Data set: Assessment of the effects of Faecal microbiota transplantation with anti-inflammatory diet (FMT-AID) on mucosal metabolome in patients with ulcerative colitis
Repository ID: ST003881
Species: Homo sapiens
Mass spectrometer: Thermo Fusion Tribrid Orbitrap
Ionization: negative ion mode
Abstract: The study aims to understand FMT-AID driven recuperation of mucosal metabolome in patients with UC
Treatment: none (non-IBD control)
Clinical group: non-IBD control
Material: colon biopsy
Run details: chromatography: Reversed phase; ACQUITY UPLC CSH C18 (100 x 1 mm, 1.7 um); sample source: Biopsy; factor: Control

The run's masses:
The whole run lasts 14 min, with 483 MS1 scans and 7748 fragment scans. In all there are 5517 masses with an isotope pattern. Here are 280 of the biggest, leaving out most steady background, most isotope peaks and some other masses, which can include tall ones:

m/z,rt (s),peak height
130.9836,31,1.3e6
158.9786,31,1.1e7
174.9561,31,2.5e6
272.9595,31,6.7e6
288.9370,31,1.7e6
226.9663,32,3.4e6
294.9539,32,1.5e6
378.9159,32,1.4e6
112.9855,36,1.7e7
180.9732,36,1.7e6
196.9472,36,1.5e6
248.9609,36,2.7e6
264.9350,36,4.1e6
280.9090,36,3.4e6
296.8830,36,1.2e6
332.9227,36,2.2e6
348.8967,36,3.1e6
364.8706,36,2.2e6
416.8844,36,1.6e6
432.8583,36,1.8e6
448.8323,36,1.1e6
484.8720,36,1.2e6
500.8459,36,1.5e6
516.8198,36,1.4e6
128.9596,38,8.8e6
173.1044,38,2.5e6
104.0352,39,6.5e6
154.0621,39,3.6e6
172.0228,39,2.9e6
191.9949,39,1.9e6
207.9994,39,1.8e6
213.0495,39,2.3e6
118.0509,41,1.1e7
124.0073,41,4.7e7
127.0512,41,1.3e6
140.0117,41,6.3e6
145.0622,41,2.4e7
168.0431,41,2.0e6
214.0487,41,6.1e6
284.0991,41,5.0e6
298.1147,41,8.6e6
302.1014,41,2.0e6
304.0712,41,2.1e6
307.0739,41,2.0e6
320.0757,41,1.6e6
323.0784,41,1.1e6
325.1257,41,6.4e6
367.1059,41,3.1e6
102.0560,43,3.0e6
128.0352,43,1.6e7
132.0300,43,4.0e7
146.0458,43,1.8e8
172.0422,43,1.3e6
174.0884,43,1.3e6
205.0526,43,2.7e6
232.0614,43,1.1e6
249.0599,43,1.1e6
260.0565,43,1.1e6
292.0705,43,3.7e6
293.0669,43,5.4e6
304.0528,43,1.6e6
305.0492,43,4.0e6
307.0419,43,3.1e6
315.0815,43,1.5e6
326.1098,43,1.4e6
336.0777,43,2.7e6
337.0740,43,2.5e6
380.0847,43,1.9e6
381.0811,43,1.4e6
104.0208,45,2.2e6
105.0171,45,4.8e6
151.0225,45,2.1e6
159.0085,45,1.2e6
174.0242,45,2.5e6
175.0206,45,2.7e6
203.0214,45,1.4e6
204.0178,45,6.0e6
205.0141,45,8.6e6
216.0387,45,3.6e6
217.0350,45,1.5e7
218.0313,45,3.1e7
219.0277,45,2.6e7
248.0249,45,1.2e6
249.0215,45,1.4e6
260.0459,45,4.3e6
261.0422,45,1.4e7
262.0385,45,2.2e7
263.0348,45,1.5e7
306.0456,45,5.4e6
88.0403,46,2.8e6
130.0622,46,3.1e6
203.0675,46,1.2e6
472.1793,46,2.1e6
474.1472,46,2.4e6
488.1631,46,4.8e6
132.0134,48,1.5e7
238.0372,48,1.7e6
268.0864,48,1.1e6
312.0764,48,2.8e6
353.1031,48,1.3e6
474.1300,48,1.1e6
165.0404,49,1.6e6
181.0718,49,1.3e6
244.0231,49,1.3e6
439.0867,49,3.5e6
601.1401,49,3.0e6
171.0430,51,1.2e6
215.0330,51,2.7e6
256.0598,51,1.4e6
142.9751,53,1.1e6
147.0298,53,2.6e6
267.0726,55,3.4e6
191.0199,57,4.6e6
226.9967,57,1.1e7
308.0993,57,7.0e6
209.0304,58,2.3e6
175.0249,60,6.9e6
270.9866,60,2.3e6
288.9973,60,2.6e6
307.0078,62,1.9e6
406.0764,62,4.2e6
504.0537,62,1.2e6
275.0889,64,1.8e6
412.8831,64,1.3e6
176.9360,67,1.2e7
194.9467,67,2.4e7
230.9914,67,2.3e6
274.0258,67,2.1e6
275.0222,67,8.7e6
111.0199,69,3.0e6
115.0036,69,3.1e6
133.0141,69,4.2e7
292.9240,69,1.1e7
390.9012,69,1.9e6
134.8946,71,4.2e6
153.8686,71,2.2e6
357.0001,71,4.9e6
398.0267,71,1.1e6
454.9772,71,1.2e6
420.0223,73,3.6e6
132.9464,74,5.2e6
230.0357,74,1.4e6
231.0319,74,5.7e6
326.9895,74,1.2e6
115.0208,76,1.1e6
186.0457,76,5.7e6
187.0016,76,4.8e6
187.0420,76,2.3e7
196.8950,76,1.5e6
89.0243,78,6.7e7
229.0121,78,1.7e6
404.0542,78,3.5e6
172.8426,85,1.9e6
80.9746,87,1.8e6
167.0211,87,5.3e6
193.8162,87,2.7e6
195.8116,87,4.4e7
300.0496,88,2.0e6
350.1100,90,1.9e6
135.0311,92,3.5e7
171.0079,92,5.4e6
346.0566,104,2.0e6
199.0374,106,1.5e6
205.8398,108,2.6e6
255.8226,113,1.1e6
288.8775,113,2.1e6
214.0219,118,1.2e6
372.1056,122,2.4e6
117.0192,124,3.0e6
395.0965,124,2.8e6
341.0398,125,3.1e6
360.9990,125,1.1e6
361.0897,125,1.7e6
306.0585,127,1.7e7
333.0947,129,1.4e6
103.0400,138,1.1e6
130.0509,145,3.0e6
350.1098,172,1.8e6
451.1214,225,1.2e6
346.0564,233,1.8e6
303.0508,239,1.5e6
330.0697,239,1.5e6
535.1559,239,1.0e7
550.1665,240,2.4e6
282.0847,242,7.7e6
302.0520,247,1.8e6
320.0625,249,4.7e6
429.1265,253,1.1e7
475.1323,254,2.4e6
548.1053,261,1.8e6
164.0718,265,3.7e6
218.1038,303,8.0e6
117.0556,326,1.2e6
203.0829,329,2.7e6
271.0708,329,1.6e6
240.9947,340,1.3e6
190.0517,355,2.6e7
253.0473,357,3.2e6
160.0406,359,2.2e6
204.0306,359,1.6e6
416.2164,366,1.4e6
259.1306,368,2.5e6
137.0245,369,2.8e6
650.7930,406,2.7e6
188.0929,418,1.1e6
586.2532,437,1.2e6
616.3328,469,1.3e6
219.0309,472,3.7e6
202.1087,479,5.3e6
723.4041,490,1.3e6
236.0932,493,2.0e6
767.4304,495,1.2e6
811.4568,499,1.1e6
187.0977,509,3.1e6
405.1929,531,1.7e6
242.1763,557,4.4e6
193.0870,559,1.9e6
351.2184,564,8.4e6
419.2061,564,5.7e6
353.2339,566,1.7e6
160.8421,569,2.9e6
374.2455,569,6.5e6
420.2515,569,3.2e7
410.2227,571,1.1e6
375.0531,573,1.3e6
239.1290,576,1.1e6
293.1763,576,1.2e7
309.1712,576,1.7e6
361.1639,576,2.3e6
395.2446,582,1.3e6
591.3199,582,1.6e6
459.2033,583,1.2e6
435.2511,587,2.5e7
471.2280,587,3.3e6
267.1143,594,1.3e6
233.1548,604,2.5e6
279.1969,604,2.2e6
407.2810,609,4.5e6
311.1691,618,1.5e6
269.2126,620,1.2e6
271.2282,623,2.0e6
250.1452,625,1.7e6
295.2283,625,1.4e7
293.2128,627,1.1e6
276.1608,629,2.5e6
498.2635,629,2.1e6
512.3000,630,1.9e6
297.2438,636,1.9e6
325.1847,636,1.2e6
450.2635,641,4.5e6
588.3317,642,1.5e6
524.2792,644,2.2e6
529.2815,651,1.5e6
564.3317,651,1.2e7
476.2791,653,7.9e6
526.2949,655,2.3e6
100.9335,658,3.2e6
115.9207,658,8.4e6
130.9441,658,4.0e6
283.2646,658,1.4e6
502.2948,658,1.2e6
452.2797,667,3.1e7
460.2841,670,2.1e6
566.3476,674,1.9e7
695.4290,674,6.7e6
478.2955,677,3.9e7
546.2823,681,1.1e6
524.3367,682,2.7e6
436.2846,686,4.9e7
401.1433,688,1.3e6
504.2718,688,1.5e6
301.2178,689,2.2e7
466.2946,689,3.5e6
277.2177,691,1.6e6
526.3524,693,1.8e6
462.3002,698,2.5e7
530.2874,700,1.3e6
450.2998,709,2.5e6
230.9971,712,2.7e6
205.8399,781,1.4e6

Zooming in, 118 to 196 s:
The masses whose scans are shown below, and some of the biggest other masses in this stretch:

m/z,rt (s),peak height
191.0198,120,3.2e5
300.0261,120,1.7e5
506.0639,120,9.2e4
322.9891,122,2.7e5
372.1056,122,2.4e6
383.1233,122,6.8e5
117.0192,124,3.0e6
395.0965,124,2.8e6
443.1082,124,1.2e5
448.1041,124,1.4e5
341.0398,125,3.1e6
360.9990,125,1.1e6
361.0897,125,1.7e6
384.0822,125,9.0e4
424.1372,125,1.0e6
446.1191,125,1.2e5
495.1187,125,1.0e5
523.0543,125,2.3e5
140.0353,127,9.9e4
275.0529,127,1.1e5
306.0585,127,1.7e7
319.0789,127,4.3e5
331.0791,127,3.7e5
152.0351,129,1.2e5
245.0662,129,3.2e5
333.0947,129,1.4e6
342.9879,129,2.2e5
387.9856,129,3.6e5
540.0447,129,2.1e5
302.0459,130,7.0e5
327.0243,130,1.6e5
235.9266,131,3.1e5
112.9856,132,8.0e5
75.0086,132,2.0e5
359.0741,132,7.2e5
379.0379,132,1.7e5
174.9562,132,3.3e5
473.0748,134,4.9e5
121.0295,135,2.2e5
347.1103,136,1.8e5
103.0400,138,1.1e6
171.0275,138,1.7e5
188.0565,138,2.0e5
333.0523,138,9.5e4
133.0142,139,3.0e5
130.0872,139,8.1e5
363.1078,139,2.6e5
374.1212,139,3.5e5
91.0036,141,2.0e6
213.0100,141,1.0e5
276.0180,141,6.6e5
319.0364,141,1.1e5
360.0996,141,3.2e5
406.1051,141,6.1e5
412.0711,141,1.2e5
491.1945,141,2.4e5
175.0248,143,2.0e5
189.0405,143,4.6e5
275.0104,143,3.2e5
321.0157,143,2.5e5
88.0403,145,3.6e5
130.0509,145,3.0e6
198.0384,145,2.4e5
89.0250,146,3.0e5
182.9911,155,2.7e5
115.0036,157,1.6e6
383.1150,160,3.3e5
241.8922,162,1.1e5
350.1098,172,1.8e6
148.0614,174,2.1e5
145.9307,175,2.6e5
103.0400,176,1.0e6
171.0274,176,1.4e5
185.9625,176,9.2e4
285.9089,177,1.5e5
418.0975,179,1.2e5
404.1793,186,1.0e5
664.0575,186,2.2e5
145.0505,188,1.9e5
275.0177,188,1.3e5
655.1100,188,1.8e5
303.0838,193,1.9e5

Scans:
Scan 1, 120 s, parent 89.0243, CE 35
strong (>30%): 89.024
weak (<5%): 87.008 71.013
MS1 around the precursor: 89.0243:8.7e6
[M-H]- of C3H6O3, probably Lactic acid, CC(O)C(=O)O.

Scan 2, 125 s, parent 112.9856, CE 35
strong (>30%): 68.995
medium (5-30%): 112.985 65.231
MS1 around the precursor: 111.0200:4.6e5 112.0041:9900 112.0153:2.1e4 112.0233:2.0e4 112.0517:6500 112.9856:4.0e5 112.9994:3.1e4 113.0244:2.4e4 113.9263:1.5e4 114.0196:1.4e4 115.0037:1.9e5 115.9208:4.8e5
[M-H]- of C2HF3O2, probably Trifluoroacetic acid, O=C(O)C(F)(F)F. This scan alone may not settle the call.
Peak assignments: 68.995: CF3- (CO2 lost) | 112.985: precursor
Candidates for C2HF3O2 [M-H]-, with the chance of each: 77% Trifluoroacetic acid, O=C(O)C(F)(F)F | 23% none of these

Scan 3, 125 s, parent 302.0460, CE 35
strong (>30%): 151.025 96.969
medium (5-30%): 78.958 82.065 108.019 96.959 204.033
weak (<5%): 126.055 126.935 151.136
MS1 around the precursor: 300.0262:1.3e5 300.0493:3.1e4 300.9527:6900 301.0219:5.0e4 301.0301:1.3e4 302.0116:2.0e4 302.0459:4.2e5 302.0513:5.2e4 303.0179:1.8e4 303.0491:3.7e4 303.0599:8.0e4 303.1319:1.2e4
Unassigned.

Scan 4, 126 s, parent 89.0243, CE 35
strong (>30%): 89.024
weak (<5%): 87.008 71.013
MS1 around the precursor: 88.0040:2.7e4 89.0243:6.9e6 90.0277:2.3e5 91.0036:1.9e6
Likely formula C3H6O3 ([M-H]-, ion C3H5O3-).

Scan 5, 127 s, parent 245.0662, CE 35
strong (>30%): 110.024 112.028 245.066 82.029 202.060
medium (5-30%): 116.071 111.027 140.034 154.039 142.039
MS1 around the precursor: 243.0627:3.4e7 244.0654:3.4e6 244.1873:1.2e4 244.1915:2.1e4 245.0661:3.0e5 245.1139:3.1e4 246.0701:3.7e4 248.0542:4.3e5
Unassigned.

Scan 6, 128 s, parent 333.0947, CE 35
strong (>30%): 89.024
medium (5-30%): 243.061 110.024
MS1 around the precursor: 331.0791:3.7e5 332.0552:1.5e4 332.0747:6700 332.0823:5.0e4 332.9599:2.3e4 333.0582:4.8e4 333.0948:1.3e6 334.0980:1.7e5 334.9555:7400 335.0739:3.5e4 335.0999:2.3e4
Tentative composition C12H17N2O9-.
Peak assignments: 89.024: C3H5O3- | 110.024: C5H4NO2- | 243.061: C9H11N2O6- (C3H6O3 lost)

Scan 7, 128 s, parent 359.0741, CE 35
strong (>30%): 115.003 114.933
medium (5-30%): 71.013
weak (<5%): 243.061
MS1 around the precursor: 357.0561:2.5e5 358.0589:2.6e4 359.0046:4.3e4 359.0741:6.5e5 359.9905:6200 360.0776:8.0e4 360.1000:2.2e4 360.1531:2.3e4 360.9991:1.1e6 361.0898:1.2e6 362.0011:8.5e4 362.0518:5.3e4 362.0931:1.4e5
Tentative composition C13H15N2O10-.
Peak assignments: 71.013: C3H3O2- | 115.003: C4H3O4- | 243.061: C9H11N2O6- (C4H4O4 lost)

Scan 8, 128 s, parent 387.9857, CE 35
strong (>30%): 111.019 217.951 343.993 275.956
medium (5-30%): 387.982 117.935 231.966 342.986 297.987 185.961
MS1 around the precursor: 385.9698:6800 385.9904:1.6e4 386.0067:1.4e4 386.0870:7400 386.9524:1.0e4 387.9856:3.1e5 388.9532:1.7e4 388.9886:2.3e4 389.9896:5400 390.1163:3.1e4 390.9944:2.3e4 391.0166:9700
Likely inorganic or metal-containing ion.

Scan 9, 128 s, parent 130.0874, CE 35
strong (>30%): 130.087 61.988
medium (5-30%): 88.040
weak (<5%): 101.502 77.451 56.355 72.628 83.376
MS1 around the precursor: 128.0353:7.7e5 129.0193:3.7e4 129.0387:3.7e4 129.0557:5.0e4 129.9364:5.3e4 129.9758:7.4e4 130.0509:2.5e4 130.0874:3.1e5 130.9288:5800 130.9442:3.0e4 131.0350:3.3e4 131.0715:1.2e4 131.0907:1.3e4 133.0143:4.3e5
Composition C6H12NO2-; not identified further. This scan alone may not settle the call.

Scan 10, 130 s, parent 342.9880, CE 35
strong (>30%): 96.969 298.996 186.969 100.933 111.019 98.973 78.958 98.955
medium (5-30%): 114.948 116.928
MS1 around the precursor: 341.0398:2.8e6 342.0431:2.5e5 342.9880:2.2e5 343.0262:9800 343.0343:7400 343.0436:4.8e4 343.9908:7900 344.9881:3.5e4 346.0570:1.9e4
Likely inorganic or metal-containing ion.

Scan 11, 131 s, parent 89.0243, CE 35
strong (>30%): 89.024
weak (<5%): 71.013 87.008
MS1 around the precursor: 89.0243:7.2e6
Likely formula C3H6O3 ([M-H]-, ion C3H5O3-).
Peak assignments: 71.013: C3H3O2- (H2O lost) | 89.024: precursor
Candidates for C3H6O3 [M-H]-, with the chance of each: 21% Lactic acid, CC(O)C(=O)O | 5% Dihydroxyacetone, O=C(CO)CO | 74% none of these

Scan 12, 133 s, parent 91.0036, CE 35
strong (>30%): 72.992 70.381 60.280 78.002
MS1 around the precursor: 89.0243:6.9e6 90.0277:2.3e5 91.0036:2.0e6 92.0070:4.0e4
Tentative composition C2H3O4-. This scan alone may not settle the call.

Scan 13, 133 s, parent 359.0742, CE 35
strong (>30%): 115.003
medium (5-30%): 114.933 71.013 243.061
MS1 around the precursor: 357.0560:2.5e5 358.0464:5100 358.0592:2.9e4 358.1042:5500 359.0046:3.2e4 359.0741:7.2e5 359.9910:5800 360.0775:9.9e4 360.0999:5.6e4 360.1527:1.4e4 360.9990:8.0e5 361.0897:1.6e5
Tentative composition C13H15N2O10-.
Peak assignments: 71.013: C3H3O2- | 115.003: C4H3O4- | 243.061: C9H11N2O6- (C4H4O4 lost)

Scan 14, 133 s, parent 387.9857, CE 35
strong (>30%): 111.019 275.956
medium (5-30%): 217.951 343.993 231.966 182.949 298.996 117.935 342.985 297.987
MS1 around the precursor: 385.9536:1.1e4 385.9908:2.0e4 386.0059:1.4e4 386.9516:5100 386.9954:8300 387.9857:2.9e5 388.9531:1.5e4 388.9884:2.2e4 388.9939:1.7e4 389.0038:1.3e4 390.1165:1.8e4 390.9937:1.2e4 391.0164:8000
Likely inorganic or metal-containing ion.

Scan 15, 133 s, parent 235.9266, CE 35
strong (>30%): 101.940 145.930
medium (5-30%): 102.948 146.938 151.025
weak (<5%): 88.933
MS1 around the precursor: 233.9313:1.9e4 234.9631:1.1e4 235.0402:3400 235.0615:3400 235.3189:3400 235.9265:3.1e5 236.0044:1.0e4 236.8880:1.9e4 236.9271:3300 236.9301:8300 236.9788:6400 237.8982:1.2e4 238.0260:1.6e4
Likely inorganic or metal-containing ion.

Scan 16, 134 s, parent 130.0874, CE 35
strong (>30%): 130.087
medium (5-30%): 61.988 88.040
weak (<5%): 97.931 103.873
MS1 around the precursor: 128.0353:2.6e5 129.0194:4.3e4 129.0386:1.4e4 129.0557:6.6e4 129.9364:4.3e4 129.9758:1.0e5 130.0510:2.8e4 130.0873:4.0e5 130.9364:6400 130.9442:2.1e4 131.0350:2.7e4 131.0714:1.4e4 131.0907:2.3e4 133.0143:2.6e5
Composition C6H12NO2-; not identified further.

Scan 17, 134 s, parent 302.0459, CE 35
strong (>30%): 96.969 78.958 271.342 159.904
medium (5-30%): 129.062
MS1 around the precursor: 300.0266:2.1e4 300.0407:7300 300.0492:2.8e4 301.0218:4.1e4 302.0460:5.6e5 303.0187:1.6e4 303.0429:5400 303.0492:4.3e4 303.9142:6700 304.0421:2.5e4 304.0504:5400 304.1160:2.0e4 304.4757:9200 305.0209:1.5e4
Likely inorganic or metal-containing ion.

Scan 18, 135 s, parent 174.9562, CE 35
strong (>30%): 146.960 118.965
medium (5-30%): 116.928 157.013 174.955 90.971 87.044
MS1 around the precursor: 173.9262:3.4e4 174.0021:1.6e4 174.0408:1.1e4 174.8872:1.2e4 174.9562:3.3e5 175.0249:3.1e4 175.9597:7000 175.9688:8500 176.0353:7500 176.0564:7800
Probably not a sample metabolite as such: calcium adduct ion, CaC3H3O6-.

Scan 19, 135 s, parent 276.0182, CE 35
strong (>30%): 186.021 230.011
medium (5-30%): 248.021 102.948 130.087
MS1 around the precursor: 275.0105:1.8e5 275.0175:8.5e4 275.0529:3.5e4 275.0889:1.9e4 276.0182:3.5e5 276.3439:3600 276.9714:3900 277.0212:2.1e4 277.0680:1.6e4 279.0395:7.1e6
Tentative composition C9H10NO7S-.
Peak assignments: 186.021: C7H8NO3S- (C2H2O4 lost) | 230.011: C8H8NO5S- (CH2O2 lost) | 248.021: C8H10NO6S- (CO lost)

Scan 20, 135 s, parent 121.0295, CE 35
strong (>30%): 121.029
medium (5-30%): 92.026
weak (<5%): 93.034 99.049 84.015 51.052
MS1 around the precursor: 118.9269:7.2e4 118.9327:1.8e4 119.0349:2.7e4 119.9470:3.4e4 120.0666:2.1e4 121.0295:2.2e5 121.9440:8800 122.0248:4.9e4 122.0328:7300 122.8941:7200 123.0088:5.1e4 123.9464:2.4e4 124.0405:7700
Tentatively 4-hydroxybenzaldehyde, O=Cc1ccc(O)cc1 or a related isomer (C7H6O2, [M-H]-).
Peak assignments: 92.026: C6H4O-• | 93.034: C6H5O- (CO lost) | 121.029: precursor
Candidates for C7H6O2 [M-H]-, with the chance of each: 44% 4-hydroxybenzaldehyde, O=Cc1ccc(O)cc1 | 16% 3-Hydroxybenzaldehyde, O=Cc1cccc(O)c1 | 11% 2-Hydroxybenzaldehyde, O=Cc1ccccc1O | 29% none of these

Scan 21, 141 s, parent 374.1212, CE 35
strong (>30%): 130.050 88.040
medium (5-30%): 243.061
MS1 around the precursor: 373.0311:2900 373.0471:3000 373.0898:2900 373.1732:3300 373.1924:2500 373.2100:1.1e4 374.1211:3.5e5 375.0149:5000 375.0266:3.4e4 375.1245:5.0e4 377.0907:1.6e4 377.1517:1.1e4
Level 4: C14H21N3O9 | [M-H]-.
Peak assignments: 88.040: C3H6NO2- | 130.050: C5H8NO3- | 243.061: C9H11N2O6- (C5H9NO3 lost)

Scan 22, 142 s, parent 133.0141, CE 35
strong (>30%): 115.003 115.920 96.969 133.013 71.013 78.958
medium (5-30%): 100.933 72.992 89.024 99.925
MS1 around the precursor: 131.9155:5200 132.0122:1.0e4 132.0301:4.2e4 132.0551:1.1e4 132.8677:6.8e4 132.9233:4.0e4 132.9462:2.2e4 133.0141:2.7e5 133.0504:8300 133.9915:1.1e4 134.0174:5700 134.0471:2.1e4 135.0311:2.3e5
Composition C4H5O5-; not identified further.
Peak assignments: 71.013: C3H3O2- (CH2O3 lost) | 72.992: C2HO3- (C2H4O2 lost) | 89.024: C3H5O3- (CO2 lost) | 115.003: C4H3O4- (H2O lost) | 133.013: precursor

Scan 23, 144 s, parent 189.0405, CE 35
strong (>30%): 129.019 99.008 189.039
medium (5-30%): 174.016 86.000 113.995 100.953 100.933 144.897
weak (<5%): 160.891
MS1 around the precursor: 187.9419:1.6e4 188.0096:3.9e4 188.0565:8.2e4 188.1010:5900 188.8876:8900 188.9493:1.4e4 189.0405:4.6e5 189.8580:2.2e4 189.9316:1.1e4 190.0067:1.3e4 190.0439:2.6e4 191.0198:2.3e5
Composition C7H9O6-; not identified further.
Peak assignments: 99.008: C4H3O3- (C3H6O3 lost) | 113.995: C4H2O4-• | 129.019: C5H5O4- (C2H4O2 lost) | 174.016: C6H6O6-• | 189.039: precursor

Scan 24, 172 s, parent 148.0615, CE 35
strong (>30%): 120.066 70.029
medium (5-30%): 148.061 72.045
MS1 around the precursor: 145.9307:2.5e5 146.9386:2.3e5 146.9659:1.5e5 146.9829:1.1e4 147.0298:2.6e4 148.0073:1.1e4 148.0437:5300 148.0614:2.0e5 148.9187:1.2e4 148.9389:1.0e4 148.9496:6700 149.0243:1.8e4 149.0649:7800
Likely formula C5H11NO4 ([M-H]-, ion C5H10NO4-).
Peak assignments: 70.029: C3H4NO- (C2H6O3 lost) | 72.045: C3H6NO- (C2H4O3 lost) | 120.066: C4H10NO3- (CO lost) | 148.061: precursor
Candidates for C5H11NO4 [M-H]-, with the chance of each: 30% N-[1,3-dihydroxy-2-(hydroxymethyl)propan-2-yl]formamide, O=CNC(CO)(CO)CO | 4% N-(2,3,4-trihydroxybutyl)formamide, O=CNCC(O)C(O)CO | 4% N-(1,3,4-trihydroxybutan-2-yl)formamide, O=CNC(CO)C(O)CO | 62% none of these

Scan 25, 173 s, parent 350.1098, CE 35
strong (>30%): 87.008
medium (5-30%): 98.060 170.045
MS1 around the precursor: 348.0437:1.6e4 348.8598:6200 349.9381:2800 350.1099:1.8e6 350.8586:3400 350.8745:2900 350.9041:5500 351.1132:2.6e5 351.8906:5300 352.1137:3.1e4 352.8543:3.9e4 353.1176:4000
Likely formula C13H21NO10 ([M-H]-, ion C13H20NO10-). Class: Organooxygen compounds.
Peak assignments: 87.008: C3H3O3- | 98.060: C5H8NO- | 170.045: C7H8NO4- (C6H12O6 lost)
Candidates for C13H21NO10 [M-H]-, with the chance of each: 47% N-Acetyl-9-O-acetylneuraminic acid, CC(=O)NC1C(O)CC(O)(C(=O)O)OC1C(O)C(O)COC(C)=O | 10% 7-O-Acetyl-N-acetylneuraminic acid, CC(=O)NC1C(O)CC(O)(C(=O)O)OC1C(OC(C)=O)C(O)CO | 5% CC(=O)NC(C(O)CC(=O)C(=O)O)C(O)C(O)C(O)COC(C)=O | 4% CC(=O)NC1C(O)CC(O)(C(=O)O)OC1C(O)C(CO)OC(C)=O | 3% CC(=O)NC1C(OC(C)=O)CC(O)(C(=O)O)OC1C(O)C(O)CO | 31% none of these

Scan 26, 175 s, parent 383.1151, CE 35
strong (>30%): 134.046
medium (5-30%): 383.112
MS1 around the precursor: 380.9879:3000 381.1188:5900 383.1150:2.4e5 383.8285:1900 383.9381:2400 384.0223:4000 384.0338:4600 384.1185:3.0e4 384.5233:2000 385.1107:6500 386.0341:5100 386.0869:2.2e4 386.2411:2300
[M-H]-, C14H20N6O5S, NC(CCSCC1OC(n2cnc3c(N)ncnc32)C(O)C1O)C(=O)O, S-adenosylhomocysteine [level 2].
Peak assignments: 134.046: C5H4N5- deprotonated adenine | 383.112: precursor

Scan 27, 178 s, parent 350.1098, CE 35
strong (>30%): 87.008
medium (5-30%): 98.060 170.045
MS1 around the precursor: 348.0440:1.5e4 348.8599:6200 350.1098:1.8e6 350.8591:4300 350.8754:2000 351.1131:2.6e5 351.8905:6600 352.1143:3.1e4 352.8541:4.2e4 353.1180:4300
Composition C13H20NO10-; not identified further. Class: Organooxygen compounds.
Peak assignments: 87.008: C3H3O3- | 98.060: C5H8NO- | 170.045: C7H8NO4- (C6H12O6 lost)

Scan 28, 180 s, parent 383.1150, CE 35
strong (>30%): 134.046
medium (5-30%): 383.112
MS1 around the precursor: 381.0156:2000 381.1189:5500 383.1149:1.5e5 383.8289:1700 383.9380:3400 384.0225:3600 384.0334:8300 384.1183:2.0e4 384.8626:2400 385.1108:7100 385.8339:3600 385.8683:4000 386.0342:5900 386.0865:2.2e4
C14H20N6O5S, seen as [M-H]-; assigned to S-adenosylhomocysteine, Nc1ncnc2c1ncn2C1OC(CSCCC(N)C(=O)O)C(O)C1O. Class: 5'-deoxyribonucleosides.
Peak assignments: 134.046: C5H4N5- deprotonated adenine | 383.112: precursor
Candidates for C14H20N6O5S [M-H]-, with the chance of each: 95% S-adenosylhomocysteine, Nc1ncnc2c1ncn2C1OC(CSCCC(N)C(=O)O)C(O)C1O | 5% none of these

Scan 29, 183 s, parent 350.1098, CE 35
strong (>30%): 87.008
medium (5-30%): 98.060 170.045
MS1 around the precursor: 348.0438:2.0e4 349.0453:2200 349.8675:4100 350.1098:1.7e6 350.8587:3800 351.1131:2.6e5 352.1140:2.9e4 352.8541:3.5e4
Composition C13H20NO10-; not identified further.
Peak assignments: 87.008: C3H3O3- | 98.060: C5H8NO- | 170.045: C7H8NO4- (C6H12O6 lost)

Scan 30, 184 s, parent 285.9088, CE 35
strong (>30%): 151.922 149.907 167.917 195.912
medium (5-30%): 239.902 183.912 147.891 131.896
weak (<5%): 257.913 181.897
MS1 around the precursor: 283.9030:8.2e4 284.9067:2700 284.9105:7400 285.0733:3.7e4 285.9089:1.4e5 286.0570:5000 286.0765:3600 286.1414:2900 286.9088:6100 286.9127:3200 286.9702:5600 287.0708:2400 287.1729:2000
Likely inorganic or metal-containing ion.

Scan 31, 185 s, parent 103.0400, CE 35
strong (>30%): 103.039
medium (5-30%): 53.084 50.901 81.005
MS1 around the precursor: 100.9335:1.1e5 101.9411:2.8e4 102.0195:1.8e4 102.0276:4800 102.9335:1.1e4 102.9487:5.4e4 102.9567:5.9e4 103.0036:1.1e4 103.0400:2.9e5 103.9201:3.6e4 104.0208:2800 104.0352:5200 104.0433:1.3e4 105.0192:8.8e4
Composition C4H7O3-; not identified further. This scan alone may not settle the call.

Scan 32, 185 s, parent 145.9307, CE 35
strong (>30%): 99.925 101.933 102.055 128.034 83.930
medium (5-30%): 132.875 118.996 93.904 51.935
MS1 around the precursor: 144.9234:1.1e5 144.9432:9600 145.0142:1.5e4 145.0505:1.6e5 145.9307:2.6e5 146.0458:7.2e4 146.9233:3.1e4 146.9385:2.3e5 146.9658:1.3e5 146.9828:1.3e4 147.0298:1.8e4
Likely inorganic or metal-containing ion.

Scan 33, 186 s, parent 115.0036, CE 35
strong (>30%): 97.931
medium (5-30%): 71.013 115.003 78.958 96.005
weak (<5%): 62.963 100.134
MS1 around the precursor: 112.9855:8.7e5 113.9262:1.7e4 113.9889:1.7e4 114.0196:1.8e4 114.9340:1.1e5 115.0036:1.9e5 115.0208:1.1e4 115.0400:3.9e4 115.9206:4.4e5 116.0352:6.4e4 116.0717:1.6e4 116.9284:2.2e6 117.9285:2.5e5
Tentative composition C4H3O4-. Possibly formed in the source.

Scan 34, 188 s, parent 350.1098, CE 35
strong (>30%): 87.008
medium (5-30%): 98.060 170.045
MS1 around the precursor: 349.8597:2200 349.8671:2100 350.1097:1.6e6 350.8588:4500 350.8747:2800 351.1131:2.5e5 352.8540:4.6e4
Likely formula C13H21NO10 ([M-H]-, ion C13H20NO10-).
Peak assignments: 87.008: C3H3O3- | 98.060: C5H8NO- | 170.045: C7H8NO4- (C6H12O6 lost)
Candidates for C13H21NO10 [M-H]-, with the chance of each: 47% N-Acetyl-9-O-acetylneuraminic acid, CC(=O)NC1C(O)CC(O)(C(=O)O)OC1C(O)C(O)COC(C)=O | 10% 7-O-Acetyl-N-acetylneuraminic acid, CC(=O)NC1C(O)CC(O)(C(=O)O)OC1C(OC(C)=O)C(O)CO | 5% CC(=O)NC(C(O)CC(=O)C(=O)O)C(O)C(O)C(O)COC(C)=O | 4% CC(=O)NC1C(O)CC(O)(C(=O)O)OC1C(O)C(CO)OC(C)=O | 3% CC(=O)NC1C(OC(C)=O)CC(O)(C(=O)O)OC1C(O)C(O)CO | 31% none of these

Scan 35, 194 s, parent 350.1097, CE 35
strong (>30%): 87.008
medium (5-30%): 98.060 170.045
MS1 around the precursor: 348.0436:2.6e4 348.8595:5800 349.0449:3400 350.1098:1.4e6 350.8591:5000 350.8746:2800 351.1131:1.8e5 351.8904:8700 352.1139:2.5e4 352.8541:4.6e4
Likely formula C13H21NO10 ([M-H]-, ion C13H20NO10-).
Peak assignments: 87.008: C3H3O3- | 98.060: C5H8NO- | 170.045: C7H8NO4- (C6H12O6 lost)
Candidates for C13H21NO10 [M-H]-, with the chance of each: 47% N-Acetyl-9-O-acetylneuraminic acid, CC(=O)NC1C(O)CC(O)(C(=O)O)OC1C(O)C(O)COC(C)=O | 10% 7-O-Acetyl-N-acetylneuraminic acid, CC(=O)NC1C(O)CC(O)(C(=O)O)OC1C(OC(C)=O)C(O)CO | 5% CC(=O)NC(C(O)CC(=O)C(=O)O)C(O)C(O)C(O)COC(C)=O | 4% CC(=O)NC1C(O)CC(O)(C(=O)O)OC1C(O)C(CO)OC(C)=O | 3% CC(=O)NC1C(OC(C)=O)CC(O)(C(=O)O)OC1C(O)C(O)CO | 31% none of these

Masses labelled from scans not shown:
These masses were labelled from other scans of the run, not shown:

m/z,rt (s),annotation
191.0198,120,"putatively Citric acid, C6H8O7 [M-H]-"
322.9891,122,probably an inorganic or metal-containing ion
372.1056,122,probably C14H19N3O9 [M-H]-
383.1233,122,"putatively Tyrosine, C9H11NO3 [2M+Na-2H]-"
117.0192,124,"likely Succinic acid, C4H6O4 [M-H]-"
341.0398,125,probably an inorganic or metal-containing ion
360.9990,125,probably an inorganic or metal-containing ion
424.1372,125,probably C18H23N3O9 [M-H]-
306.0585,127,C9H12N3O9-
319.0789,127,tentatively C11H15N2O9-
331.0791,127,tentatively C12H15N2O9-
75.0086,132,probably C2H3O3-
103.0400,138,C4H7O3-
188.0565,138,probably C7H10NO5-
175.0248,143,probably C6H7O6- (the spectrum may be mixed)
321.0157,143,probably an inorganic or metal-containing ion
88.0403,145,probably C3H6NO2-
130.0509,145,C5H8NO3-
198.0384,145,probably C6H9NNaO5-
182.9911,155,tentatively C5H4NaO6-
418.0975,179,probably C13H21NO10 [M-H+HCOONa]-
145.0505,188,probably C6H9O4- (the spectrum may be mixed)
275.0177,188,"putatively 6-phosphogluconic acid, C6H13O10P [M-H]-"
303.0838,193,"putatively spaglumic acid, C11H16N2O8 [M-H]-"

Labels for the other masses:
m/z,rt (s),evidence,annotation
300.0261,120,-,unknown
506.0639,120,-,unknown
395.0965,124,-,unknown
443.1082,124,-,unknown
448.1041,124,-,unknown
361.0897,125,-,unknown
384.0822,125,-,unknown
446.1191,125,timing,probably [M+Na-2H]- of the molecule that gives 424.1372 (C18H23N3O9)
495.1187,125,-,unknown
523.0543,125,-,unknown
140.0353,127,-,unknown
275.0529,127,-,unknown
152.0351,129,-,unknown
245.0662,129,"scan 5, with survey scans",probably an isotope peak of 243.0626
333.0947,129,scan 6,tentatively C12H17N2O9-
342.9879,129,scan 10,probably an inorganic or metal-containing ion
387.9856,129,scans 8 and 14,probably an inorganic or metal-containing ion
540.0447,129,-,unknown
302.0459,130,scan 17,probably an inorganic or metal-containing ion
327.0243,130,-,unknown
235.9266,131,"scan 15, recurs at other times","probably an inorganic or metal-containing ion (perhaps background, or a peak's tail)"
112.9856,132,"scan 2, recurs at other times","likely Trifluoroacetic acid, C2HF3O2 [M-H]-, usually a lab contaminant (perhaps background, or a peak's tail)"
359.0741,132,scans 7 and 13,tentatively C13H15N2O10-
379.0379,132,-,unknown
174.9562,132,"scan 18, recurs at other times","probably a calcium adduct ion (perhaps background, or a peak's tail)"
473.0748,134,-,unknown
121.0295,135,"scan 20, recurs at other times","tentatively 4-hydroxybenzaldehyde or an isomer, C7H6O2 [M-H]- (perhaps background, or a peak's tail)"
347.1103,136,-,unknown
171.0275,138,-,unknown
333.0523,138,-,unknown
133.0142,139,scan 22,C4H5O5-
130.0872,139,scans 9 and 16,probably C6H12NO2-
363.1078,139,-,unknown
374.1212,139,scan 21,probably C14H21N3O9 [M-H]-
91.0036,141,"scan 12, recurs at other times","tentatively C2H3O4- (perhaps background, or a peak's tail)"
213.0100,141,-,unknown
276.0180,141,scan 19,tentatively C9H10NO7S-
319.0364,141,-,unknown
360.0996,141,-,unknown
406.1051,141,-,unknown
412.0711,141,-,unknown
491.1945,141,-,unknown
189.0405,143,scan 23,C7H9O6-
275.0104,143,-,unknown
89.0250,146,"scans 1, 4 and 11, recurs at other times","likely Lactic acid, C3H6O3 [M-H]- (perhaps background, or a peak's tail)"
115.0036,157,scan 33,tentatively C4H3O4-
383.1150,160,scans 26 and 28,"putatively S-adenosylhomocysteine, C14H20N6O5S [M-H]-"
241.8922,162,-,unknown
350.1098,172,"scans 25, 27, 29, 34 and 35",probably C13H21NO10 [M-H]-
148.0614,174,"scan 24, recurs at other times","probably C5H11NO4 [M-H]- (perhaps background, or a peak's tail)"
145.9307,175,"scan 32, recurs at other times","probably an inorganic or metal-containing ion (perhaps background, or a peak's tail)"
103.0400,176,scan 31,probably C4H7O3-
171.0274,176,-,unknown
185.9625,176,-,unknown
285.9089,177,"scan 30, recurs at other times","probably an inorganic or metal-containing ion (perhaps background, or a peak's tail)"
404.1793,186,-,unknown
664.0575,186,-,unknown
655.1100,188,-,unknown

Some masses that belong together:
- At 125 s, 2 masses probably come from one molecule, C18H23N3O9: 424.1372 [M-H]- and 446.1191 [M+Na-2H]-.